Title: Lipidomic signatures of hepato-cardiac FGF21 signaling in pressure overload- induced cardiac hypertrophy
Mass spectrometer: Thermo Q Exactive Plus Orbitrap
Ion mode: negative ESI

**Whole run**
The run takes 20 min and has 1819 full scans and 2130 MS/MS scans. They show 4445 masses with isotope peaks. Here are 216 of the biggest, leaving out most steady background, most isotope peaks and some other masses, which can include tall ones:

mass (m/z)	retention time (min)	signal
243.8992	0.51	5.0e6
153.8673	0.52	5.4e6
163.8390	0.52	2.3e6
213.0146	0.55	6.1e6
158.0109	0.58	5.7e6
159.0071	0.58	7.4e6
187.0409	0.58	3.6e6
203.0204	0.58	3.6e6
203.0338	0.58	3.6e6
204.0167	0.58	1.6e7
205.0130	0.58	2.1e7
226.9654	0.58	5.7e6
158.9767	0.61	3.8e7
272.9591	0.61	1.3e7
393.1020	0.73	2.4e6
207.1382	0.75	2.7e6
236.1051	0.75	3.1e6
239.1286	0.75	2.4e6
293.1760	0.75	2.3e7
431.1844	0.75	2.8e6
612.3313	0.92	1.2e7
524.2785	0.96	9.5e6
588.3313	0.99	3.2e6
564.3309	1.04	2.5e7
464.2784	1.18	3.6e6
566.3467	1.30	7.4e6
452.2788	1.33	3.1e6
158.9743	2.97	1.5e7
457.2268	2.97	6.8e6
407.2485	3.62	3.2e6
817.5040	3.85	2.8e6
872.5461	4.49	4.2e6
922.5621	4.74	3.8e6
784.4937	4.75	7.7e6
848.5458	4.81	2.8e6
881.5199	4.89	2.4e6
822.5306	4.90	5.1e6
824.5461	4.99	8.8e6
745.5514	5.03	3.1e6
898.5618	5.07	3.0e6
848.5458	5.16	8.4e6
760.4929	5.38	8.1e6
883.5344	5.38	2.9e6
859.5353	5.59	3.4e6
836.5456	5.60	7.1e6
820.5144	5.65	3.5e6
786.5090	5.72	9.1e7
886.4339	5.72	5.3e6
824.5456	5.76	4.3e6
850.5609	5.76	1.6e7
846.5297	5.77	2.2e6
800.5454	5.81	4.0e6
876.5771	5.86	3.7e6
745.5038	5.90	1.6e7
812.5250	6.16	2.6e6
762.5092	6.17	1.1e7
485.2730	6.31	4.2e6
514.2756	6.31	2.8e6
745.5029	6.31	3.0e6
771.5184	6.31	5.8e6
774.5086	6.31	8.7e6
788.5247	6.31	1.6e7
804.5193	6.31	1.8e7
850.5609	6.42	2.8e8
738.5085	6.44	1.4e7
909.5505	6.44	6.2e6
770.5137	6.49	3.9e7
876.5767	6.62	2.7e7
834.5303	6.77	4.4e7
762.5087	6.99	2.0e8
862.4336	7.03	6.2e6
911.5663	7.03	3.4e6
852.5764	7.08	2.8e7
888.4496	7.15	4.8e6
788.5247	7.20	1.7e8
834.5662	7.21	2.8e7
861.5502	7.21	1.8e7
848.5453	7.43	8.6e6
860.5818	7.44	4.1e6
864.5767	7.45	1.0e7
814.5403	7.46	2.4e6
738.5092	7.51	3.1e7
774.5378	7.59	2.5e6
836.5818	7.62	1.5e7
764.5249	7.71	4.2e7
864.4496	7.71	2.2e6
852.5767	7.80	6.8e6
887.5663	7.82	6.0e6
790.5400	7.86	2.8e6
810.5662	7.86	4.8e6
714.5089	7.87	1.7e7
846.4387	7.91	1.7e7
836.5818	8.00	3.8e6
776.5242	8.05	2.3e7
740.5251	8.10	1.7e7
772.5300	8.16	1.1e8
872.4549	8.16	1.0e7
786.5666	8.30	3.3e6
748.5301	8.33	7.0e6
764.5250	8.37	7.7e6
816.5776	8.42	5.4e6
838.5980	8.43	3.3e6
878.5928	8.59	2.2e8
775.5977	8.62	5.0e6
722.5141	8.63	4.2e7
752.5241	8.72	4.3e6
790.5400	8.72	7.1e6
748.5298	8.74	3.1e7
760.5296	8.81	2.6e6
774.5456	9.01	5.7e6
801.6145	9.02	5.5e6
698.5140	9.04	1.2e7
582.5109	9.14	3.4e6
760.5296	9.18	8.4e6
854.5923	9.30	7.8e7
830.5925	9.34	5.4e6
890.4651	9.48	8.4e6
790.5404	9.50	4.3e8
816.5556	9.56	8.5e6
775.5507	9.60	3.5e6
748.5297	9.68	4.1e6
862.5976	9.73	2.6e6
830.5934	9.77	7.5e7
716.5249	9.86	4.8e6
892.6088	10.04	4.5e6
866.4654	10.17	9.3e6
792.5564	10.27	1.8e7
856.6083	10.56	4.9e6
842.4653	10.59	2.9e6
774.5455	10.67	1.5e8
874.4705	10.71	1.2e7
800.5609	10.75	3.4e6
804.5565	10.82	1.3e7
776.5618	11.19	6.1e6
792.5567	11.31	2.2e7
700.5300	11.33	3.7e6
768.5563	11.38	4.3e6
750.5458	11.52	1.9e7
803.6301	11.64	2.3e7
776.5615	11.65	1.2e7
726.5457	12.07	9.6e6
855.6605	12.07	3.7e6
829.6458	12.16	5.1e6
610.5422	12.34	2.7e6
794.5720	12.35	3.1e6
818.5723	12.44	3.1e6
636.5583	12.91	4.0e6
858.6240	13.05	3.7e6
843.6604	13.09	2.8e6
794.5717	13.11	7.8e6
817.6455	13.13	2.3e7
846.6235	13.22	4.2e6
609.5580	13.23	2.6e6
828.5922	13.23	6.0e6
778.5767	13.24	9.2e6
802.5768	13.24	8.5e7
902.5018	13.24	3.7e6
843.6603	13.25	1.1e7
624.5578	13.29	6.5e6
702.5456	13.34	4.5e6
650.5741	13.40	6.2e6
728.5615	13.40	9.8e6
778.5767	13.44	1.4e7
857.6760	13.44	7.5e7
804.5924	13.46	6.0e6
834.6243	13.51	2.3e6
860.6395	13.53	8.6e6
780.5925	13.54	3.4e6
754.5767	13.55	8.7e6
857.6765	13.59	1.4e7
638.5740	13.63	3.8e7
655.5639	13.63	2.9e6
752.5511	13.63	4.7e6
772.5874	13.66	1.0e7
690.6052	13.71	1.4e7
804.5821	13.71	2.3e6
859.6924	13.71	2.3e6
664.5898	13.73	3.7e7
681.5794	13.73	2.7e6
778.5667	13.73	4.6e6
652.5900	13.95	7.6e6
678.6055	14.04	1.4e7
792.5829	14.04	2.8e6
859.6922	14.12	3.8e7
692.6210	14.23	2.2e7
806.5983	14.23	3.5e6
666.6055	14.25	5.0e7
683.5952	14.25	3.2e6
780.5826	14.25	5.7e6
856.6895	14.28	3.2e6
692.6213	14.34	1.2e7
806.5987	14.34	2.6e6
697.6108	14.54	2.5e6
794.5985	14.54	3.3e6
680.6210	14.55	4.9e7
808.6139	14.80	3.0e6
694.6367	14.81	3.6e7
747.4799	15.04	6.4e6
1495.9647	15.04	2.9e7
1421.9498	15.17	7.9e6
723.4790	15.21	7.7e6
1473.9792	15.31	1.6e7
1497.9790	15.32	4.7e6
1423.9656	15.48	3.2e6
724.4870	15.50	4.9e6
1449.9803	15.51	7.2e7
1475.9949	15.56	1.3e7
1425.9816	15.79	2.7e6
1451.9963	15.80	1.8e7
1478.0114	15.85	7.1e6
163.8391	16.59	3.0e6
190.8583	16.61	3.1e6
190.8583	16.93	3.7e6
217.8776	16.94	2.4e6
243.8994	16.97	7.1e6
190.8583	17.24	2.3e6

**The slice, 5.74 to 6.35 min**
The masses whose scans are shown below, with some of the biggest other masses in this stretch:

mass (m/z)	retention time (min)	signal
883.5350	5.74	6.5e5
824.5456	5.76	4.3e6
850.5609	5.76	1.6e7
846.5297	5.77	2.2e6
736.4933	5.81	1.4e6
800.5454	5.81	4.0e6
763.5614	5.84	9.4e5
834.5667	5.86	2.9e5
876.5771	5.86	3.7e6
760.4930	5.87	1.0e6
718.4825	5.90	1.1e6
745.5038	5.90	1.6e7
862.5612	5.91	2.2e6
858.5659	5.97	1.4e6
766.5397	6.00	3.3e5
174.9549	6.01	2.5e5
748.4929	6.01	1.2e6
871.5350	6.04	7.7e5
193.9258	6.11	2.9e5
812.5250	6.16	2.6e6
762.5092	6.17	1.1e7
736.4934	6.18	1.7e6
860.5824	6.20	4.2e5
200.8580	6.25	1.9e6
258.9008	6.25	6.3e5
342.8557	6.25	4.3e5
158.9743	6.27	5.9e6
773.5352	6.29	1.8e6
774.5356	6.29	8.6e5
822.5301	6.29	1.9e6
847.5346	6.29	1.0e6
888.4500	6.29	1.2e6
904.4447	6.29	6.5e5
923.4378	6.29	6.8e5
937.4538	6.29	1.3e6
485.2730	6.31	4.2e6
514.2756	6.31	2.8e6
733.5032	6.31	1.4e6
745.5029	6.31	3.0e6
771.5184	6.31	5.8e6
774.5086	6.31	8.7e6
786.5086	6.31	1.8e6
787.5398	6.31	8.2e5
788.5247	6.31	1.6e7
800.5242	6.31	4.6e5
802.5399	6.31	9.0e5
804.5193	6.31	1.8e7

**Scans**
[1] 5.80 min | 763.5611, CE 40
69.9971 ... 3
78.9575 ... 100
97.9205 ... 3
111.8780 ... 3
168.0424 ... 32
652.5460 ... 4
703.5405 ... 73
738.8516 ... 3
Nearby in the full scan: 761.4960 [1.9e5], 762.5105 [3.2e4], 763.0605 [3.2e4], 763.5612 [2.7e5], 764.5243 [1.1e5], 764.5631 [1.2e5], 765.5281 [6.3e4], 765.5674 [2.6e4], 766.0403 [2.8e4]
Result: Tentative composition C40H80N2O9P-. Confidence 0.87.

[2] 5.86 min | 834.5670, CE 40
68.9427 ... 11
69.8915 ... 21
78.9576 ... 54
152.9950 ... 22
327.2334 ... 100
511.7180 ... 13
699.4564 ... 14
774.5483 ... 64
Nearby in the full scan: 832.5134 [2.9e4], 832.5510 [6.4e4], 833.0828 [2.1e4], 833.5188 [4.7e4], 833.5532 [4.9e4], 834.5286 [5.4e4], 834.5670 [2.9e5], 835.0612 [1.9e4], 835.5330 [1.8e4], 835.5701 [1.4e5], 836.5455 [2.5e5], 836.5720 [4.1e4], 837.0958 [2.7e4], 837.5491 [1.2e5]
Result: Assigned product ions: 327.2334 C22H31O2-, 152.9950 C3H6O5P-. Ion C47H81NO9P-, likely [M+HCOO]- of C46H80NO7P; structure open.

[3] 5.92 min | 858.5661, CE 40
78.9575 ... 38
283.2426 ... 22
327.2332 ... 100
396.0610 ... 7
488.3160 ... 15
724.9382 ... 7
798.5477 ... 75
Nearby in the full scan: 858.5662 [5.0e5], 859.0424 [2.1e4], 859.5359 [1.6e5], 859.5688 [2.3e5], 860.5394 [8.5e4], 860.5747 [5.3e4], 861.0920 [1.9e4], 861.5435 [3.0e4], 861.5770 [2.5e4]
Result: Likely the lipid PC O-40:9 (C48H80NO7P, [M+HCOO]-). Confidence 0.71.

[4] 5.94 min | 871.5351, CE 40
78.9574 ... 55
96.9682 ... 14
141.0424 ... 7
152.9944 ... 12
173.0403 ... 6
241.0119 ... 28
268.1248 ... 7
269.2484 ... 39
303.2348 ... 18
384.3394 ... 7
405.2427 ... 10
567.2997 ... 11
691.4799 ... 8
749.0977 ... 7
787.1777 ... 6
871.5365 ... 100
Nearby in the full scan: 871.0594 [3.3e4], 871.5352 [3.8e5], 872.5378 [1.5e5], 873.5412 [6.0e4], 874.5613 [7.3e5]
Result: Fragments: 691.4799 C40H67O9-, 405.2427 C27H33O3-, 269.2484 C17H33O2-, 241.0119 C6H10O8P-. The ion is C46H80O13P-.

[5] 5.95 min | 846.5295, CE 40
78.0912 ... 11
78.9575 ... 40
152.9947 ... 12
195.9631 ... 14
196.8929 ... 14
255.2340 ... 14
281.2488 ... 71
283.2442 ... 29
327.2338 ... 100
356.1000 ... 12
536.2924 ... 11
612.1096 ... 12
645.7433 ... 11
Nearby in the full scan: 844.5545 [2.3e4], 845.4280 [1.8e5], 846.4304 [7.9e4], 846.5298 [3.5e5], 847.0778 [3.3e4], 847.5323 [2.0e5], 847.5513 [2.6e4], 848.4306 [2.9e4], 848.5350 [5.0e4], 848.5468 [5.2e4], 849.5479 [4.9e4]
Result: A weak lead: PE 40:8, C45H74NO8P, [M+CH3COO]-. This ion alone may not settle the call. Confidence 0.55.

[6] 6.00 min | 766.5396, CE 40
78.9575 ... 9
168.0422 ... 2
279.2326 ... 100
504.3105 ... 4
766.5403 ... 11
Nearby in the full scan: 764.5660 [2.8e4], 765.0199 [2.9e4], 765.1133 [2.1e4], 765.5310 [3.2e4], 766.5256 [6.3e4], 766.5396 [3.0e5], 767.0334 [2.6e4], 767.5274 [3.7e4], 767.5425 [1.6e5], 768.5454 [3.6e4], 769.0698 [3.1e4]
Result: Ion C43H77NO8P-, likely [M-H]- of C43H78NO8P; structure open. Confidence 0.99. Likely class: Glycerophospholipids.
Ranked candidates:
  CCCCCC=CCC=CCCCCCCCC(=O)OCC(COP(=O)(O)OCCN(C)C)OC(=O)CCCCCCCC=CCC=CCCCCC as [M-H]- 0.20
  CCCCCC=CCC=CCCCCCCCC(=O)OCC(OC(=O)CCCCCCCC=CCC=CCCCCC)OP(=O)(O)OCC[N+](C)(C)C as [M-H]- 0.04
  other 0.76

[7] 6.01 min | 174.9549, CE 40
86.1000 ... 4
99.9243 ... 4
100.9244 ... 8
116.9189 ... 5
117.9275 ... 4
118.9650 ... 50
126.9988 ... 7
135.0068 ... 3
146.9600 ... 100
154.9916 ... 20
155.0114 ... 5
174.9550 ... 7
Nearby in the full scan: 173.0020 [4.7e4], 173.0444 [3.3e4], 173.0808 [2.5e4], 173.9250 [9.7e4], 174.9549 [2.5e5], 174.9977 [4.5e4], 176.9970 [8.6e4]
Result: Reads as inorganic or metal-containing ion. Confidence 0.80.

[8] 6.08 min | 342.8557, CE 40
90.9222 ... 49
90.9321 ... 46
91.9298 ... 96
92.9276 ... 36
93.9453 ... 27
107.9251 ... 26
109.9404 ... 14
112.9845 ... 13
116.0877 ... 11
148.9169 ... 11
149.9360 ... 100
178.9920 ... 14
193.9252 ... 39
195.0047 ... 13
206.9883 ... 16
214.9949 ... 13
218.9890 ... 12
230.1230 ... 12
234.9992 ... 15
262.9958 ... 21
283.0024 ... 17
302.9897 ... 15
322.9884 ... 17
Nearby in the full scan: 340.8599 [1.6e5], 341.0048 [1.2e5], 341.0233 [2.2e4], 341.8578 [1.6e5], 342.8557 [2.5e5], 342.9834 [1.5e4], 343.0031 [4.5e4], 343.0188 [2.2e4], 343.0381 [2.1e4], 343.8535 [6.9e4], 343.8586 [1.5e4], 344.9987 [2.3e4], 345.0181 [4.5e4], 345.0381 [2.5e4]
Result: Reads as inorganic or metal-containing ion. Confidence 0.80.

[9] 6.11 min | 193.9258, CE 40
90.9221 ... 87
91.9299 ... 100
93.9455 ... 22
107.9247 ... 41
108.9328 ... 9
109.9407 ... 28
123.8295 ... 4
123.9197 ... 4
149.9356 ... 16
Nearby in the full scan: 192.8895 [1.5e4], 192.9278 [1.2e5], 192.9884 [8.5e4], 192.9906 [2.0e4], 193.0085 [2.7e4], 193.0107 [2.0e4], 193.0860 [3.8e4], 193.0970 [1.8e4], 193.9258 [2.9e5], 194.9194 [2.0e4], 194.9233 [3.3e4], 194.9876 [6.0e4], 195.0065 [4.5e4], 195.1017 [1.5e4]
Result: Reads as inorganic or metal-containing ion. Confidence 0.80.

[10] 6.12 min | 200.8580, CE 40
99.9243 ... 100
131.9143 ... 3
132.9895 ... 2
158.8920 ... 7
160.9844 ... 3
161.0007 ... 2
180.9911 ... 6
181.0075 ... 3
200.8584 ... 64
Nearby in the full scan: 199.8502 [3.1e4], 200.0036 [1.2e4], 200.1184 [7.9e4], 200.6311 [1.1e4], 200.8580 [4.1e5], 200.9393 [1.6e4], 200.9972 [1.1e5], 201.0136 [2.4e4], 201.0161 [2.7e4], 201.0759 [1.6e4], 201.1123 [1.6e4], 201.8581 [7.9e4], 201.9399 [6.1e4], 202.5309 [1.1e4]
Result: Reads as inorganic or metal-containing ion. Confidence 0.80.

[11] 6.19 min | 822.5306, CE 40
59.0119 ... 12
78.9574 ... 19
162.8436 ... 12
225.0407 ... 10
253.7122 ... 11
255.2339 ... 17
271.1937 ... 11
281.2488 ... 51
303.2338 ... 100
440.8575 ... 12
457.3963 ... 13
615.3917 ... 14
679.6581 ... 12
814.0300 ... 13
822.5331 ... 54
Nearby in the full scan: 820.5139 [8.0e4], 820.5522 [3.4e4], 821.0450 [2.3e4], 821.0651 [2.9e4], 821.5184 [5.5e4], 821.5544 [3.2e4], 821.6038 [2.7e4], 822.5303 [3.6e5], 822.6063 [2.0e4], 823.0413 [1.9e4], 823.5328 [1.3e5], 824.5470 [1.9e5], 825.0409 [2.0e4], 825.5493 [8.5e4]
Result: Tentative composition C45H77NO10P-. Confidence 0.50. Likely class: Glycerophospholipids.

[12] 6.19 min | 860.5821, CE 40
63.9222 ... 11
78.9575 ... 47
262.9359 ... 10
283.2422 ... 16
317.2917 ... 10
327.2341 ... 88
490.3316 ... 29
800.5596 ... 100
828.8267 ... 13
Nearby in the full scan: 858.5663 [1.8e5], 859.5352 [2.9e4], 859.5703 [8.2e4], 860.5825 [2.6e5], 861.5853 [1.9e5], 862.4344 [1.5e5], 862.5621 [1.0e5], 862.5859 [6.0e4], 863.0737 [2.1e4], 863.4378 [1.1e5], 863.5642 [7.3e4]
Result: Losses from the precursor: C2H4O2 to 800.5596. Peaks explained: 800.5596 C47H79NO7P-, 490.3316 C32H44NO3-, 283.2422 C21H31-. Lipid PC O-40:8 (C48H82NO7P, [M+HCOO]-); chains and positions are not fixed.

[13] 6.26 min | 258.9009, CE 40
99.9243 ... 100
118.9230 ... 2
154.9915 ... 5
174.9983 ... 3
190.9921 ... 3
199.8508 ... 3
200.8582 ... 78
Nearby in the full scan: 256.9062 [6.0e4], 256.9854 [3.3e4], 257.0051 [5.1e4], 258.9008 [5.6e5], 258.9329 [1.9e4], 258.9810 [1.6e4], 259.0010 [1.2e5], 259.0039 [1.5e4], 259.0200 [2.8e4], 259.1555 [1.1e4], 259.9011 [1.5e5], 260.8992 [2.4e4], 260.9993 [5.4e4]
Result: Reads as inorganic or metal-containing ion. Confidence 0.80.

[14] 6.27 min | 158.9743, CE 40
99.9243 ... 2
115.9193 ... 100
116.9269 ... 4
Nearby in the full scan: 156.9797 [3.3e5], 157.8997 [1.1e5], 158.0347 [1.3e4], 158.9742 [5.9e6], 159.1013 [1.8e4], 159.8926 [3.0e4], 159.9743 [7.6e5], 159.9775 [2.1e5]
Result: Reads as inorganic or metal-containing ion. Confidence 0.80.

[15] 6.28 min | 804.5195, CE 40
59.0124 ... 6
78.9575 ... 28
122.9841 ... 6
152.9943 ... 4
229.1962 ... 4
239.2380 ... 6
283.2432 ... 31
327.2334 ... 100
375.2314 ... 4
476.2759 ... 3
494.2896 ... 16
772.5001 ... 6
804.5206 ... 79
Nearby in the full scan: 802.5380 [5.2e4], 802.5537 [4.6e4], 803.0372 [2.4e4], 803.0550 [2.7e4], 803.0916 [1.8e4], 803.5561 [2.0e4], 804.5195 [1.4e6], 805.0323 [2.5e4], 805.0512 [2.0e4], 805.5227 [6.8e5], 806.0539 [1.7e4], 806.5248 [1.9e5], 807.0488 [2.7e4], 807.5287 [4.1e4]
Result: Assigned ions: 327.2334 C22H31O2-, 283.2432 C21H31-. [M-H]- of C45H76NO9P; a weak lead is CCC=CCC=CCC=CCC=CCC=CCC=CCCC(=O)OC(COC(=O)CCCCCCCCCCCCCCC)COP(=O)(O)OCC(N)C(C)=O or something close to it. Confidence 0.51.
Ranked candidates for C45H76NO9P [M-H]-:
  CCC=CCC=CCC=CCC=CCC=CCC=CCCC(=O)OC(COC(=O)CCCCCCCCCCCCCCC)COP(=O)(O)OCC(N)C(C)=O 0.14
  CCC=CCC=CCC=CCC=CCC=CCC=CCCC(=O)OCC(COP(=O)(O)OCCNC(=O)CCCCCCCCCCCCCCC)OC(C)=O 0.10
  other 0.76

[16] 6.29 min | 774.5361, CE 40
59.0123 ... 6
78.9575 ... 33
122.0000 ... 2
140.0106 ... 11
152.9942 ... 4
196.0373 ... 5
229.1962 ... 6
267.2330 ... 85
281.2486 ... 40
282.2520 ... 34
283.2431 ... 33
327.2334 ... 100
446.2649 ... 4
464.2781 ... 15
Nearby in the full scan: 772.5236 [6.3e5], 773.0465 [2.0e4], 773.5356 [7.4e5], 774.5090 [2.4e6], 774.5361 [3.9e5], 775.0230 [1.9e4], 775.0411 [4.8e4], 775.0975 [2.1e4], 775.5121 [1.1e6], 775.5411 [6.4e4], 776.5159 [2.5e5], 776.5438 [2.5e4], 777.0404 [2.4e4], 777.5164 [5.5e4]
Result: Tentative composition C42H78O10P-. The spectrum may be mixed.

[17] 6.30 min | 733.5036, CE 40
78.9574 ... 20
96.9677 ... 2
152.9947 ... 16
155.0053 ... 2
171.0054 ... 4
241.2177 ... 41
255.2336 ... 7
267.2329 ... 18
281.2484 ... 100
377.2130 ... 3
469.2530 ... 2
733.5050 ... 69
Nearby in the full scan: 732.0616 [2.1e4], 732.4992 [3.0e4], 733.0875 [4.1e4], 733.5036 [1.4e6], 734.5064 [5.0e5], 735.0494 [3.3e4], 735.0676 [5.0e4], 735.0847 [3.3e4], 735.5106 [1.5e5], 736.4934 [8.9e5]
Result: Fragments are those of a phosphatidylglycerol (or its isomer BMP). Mass fits PG 15:0_18:1, C39H75O10P, as [M-H]-.

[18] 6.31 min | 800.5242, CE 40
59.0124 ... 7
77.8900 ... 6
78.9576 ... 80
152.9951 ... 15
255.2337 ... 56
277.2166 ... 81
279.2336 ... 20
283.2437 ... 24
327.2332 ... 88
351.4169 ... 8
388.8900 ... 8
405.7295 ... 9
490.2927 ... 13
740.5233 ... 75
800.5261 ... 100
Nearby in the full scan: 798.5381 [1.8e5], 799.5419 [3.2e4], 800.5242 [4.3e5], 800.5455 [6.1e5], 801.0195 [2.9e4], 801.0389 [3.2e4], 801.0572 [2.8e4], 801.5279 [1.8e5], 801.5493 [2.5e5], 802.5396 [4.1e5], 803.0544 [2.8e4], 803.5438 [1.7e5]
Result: Assigned product ions: 327.2332 C22H31O2-, 283.2437 C21H31-, 277.2166 C18H29O2-. Ion C46H75NO8P-, likely [M-H]- of C46H76NO8P; structure open. Confidence 0.85. Likely class: Glycerophospholipids. The spectrum may be mixed.

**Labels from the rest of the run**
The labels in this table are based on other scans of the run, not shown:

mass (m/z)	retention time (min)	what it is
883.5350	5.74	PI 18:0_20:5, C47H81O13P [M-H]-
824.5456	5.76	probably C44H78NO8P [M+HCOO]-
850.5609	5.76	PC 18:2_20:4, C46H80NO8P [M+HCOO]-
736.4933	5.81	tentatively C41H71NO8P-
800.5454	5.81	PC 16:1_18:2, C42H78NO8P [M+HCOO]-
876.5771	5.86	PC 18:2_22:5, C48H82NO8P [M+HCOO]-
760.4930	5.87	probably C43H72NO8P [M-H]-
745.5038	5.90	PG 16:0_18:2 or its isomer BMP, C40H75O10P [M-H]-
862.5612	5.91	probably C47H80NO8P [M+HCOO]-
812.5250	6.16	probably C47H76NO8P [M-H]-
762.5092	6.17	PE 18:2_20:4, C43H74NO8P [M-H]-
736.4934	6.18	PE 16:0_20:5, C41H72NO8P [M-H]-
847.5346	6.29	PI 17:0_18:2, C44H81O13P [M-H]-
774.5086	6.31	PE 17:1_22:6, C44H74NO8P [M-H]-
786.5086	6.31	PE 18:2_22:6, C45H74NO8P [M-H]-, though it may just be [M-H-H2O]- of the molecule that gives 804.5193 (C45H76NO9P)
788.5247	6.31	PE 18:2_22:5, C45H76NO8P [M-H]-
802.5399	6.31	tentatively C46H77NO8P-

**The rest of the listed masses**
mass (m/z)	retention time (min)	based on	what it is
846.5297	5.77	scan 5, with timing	tentatively PE 40:8, C45H74NO8P [M+CH3COO]-, though it may just be [M-H+HCOONa]- of the molecule that gives 824.5456 (C44H78NO8P)
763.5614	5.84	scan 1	tentatively C40H80N2O9P-
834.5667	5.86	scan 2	probably C46H80NO7P [M+HCOO]-
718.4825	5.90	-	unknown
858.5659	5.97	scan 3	likely PC O-40:9, C48H80NO7P [M+HCOO]-
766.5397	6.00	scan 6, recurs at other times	probably C43H78NO8P [M-H]- (perhaps background, or a peak's tail)
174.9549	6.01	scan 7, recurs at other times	probably an inorganic or metal-containing ion (perhaps background, or a peak's tail)
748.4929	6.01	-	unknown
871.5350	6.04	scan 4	probably C46H80O13P-
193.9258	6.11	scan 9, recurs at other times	probably an inorganic or metal-containing ion (perhaps background, or a peak's tail)
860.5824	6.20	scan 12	likely PC O-40:8, C48H82NO7P [M+HCOO]-
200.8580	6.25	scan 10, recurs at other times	probably an inorganic or metal-containing ion (perhaps background, or a peak's tail)
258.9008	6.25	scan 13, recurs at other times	probably an inorganic or metal-containing ion (perhaps background, or a peak's tail)
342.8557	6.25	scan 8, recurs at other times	probably an inorganic or metal-containing ion (perhaps background, or a peak's tail)
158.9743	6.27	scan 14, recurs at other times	probably an inorganic or metal-containing ion (perhaps background, or a peak's tail)
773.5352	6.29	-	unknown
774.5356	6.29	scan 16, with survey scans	probably an isotope peak of 773.5352
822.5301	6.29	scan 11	tentatively C45H77NO10P-
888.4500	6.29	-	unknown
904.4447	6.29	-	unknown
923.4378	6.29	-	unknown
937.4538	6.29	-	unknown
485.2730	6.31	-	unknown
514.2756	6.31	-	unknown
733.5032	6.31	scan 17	PG 15:0_18:1 or its isomer BMP, C39H75O10P [M-H]-
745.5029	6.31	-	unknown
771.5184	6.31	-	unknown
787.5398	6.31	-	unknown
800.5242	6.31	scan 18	probably C46H76NO8P [M-H]- (the spectrum may be mixed)
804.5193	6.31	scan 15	tentatively CCC=CCC=CCC=CCC=CCC=CCC=CCCC(=O)OC(COC(=O)CCCCCCCCCCCCCCC)COP(=O)(O)OCC(N)C(C)=O or an isomer, C45H76NO9P [M-H]-